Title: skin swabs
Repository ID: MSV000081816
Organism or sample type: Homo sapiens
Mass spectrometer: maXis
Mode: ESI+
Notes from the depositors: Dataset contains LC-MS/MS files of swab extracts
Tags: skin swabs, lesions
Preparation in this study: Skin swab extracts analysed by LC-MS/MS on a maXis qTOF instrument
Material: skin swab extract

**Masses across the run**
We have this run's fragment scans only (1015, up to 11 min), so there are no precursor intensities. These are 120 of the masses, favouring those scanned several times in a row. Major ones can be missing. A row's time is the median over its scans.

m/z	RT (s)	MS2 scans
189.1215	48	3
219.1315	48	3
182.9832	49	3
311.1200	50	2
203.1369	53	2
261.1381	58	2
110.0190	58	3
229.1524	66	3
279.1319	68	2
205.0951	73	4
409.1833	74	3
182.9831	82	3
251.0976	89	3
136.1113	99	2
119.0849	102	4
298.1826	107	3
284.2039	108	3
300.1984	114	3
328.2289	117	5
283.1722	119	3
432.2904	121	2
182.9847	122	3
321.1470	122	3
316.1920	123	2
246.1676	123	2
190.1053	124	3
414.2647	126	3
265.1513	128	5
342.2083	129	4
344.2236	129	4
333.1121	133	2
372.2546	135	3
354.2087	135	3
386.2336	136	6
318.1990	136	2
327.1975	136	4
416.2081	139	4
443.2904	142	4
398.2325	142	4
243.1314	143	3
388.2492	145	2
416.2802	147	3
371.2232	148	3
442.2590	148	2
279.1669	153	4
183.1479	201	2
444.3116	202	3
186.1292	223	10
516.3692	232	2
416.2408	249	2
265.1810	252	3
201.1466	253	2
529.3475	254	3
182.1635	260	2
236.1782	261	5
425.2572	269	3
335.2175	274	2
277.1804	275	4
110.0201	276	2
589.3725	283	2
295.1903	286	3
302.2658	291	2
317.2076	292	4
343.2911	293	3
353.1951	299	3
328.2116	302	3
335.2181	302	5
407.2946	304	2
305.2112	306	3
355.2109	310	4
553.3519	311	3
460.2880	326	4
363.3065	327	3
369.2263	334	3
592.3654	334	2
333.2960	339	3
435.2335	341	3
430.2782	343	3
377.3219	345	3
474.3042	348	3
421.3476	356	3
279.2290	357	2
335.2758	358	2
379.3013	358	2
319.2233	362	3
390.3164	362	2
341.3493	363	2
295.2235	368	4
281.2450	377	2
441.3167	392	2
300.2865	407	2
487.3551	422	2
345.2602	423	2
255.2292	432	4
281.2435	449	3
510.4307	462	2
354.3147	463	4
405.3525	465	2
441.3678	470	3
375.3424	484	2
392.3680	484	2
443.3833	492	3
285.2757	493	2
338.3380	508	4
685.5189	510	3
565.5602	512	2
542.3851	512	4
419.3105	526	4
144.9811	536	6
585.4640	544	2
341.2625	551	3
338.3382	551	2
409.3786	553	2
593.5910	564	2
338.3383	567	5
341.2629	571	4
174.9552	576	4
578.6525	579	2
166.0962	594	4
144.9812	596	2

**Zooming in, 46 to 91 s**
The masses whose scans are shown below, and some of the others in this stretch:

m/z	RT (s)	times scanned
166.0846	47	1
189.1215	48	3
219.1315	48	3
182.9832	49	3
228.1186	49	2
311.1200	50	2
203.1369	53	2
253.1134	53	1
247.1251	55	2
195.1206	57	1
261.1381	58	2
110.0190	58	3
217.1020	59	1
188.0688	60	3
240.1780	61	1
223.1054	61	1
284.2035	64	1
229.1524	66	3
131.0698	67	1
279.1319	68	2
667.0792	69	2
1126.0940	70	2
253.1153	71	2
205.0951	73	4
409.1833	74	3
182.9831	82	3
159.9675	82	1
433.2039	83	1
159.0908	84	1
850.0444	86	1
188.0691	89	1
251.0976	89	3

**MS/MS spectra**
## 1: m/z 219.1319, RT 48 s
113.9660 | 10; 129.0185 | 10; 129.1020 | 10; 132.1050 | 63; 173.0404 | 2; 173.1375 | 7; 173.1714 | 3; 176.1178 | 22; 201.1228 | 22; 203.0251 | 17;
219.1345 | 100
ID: The ion is C9H19N2O4+. This scan alone may not settle the call.

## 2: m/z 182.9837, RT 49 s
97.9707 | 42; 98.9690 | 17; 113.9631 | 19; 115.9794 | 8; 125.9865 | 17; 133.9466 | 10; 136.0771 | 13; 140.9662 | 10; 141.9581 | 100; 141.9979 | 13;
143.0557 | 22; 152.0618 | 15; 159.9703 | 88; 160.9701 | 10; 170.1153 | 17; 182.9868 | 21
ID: Reads as inorganic or metal-containing ion.

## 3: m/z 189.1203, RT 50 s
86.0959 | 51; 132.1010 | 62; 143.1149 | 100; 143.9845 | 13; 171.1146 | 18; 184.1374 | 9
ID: Likely formula C8H16N2O3 ([M+H]+, ion C8H17N2O3+). Likely class: Carboxylic acids and derivatives.
Chance of each structure for C8H16N2O3 [M+H]+:
  Gly-Ile, CCC(C)C(NC(=O)CN)C(=O)O (17%)
  Gly-Leu, CC(C)CC(NC(=O)CN)C(=O)O (9%)
  none of these (74%)

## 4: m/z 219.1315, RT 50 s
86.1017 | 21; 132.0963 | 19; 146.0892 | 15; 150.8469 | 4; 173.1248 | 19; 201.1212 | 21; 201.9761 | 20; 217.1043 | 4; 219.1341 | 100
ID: The ion is C9H19N2O4+. This scan alone may not settle the call.

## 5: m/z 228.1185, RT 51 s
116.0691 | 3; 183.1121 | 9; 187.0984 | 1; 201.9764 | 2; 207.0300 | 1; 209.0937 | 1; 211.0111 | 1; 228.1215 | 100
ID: The ion is C9H19NNaO4+. Another ion of the same compound would help confirm this.

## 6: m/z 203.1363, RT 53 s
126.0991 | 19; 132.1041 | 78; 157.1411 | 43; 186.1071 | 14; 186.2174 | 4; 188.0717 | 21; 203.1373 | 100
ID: Ion formula probably C9H19N2O3+. This scan alone may not settle the call. Much of the strong signal is not assigned to this ion.

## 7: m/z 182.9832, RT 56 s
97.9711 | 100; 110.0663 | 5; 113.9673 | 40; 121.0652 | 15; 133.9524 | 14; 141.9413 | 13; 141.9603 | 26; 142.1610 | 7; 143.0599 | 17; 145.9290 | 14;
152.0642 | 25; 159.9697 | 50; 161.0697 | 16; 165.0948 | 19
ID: Reads as inorganic or metal-containing ion.

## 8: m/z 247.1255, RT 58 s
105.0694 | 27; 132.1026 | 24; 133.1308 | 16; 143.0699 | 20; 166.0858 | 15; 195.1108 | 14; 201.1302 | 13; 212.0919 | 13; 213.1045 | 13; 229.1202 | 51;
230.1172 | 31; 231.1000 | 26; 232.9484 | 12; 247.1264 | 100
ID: Ion formula probably C10H19N2O5+. This scan alone may not settle the call.

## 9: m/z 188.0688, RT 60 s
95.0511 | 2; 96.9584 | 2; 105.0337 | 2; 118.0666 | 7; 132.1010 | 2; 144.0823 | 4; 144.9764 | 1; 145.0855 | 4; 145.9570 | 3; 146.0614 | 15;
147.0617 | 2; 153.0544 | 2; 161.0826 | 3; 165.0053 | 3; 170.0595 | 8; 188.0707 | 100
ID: Ion formula probably C11H10NO2+.

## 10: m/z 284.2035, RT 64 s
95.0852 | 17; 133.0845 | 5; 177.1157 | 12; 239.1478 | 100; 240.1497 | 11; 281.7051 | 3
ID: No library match. Formula candidates: C16H30NOS+, score 0.27. Mass differences fit C2H7N to 239.1478.

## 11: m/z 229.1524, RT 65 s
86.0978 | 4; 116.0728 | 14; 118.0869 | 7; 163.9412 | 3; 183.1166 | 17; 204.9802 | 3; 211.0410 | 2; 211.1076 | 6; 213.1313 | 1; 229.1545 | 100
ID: Ion formula probably C11H21N2O3+. This scan alone may not settle the call.

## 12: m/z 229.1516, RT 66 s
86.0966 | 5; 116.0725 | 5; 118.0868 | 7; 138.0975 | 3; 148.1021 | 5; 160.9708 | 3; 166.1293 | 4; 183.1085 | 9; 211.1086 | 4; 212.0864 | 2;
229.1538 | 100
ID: Ion formula probably C11H21N2O3+. This scan alone may not settle the call.

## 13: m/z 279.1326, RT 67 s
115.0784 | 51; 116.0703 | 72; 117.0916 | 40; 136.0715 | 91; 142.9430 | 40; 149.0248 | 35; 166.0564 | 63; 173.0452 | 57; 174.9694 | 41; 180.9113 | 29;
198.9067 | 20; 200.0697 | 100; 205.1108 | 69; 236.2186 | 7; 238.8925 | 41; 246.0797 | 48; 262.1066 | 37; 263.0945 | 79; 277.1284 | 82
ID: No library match. No formula scored well. Mass differences fit NH3 to 262.1066. Fragments with one fitting formula: 116.0703 C5H10NO2+.

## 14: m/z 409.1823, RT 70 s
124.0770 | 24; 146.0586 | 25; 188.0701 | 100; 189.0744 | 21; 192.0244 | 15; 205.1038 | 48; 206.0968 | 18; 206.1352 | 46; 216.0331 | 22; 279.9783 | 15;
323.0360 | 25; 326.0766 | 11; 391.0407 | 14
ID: Likely formula C22H24N4O4 ([M+H]+, ion C22H25N4O4+). This scan alone may not settle the call.

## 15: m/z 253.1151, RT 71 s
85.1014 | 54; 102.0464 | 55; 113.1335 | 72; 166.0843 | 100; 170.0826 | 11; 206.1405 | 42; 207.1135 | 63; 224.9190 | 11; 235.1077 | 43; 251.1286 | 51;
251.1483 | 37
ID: Ion formula probably C12H17N2O4+. This spectrum alone may not be enough to confirm it.

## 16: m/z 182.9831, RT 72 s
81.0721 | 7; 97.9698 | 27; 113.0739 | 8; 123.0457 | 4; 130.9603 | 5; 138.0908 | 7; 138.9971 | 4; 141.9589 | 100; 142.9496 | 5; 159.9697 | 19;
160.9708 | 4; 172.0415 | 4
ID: Reads as inorganic or metal-containing ion. This scan alone may not settle the call.

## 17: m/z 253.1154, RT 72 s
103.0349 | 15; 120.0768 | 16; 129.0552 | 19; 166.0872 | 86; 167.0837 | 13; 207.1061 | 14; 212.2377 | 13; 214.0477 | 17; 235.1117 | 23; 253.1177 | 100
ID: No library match. Formula candidates: C12H17N2O4+, score 0.11.

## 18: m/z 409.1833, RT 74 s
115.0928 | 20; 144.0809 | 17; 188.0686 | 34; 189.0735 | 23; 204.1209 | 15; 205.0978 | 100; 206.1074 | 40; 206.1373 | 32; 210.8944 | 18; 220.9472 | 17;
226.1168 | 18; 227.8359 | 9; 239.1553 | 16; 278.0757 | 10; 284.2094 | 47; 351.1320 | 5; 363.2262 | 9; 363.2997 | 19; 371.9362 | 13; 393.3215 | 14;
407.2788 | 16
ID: Ion formula probably C22H25N4O4+. This scan alone may not settle the call.

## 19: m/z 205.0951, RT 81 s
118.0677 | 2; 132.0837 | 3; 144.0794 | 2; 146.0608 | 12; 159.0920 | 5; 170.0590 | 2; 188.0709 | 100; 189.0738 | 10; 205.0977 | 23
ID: C11H12N2O2, seen as [M+H]+. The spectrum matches Tryptophan, NC(Cc1c[nH]c2ccccc12)C(=O)O (MSI level 2). Could also be O=C(O)CNCc1c[nH]c2ccccc12. (Indoles and derivatives)

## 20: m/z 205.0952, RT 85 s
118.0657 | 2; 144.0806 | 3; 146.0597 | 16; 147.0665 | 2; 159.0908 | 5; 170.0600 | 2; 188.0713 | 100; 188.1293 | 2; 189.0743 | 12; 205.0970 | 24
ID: Likely Tryptophan, NC(Cc1c[nH]c2ccccc12)C(=O)O (C11H12N2O2, [M+H]+).
Chance of each structure for C11H12N2O2 [M+H]+:
  Tryptophan, NC(Cc1c[nH]c2ccccc12)C(=O)O (84%)
  none of these (16%)

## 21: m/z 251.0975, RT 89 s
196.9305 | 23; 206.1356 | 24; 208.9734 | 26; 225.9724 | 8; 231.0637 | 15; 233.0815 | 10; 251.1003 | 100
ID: The ion is C10H16N2NaO4+. Another ion of the same compound would help confirm this.

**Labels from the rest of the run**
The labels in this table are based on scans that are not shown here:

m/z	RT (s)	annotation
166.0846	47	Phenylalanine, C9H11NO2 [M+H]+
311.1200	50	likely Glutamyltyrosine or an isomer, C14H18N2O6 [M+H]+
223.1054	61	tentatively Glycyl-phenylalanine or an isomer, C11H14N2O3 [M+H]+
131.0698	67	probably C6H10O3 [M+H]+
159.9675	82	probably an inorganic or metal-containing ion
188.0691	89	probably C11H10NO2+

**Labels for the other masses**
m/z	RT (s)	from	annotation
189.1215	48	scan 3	probably C8H16N2O3 [M+H]+
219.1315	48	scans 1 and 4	probably C9H19N2O4+
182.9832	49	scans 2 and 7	probably an inorganic or metal-containing ion
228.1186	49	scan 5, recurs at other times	probably C9H19NNaO4+ (perhaps background, or a peak's tail)
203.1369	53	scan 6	tentatively C9H19N2O3+ (the spectrum may be mixed)
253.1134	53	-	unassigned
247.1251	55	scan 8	tentatively C10H19N2O5+
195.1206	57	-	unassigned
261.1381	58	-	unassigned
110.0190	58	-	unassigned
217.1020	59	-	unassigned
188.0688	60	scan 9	tentatively C11H10NO2+
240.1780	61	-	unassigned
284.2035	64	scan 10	unassigned
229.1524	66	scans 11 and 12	tentatively C11H21N2O3+
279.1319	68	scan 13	unassigned
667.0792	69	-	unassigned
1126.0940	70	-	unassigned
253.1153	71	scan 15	tentatively C12H17N2O4+
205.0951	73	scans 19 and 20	putatively Tryptophan or an isomer, C11H12N2O2 [M+H]+
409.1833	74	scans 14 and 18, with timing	probably [2M+H]+ of the molecule that gives 205.0951 (putatively Tryptophan or an isomer)
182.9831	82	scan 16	probably an inorganic or metal-containing ion
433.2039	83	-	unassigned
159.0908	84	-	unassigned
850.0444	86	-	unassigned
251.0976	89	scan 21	probably C10H16N2NaO4+

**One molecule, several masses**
- At 73 s, 2 masses probably come from one molecule, putatively Tryptophan or an isomer (C11H12N2O2): 205.0951 [M+H]+ and 409.1833 [2M+H]+.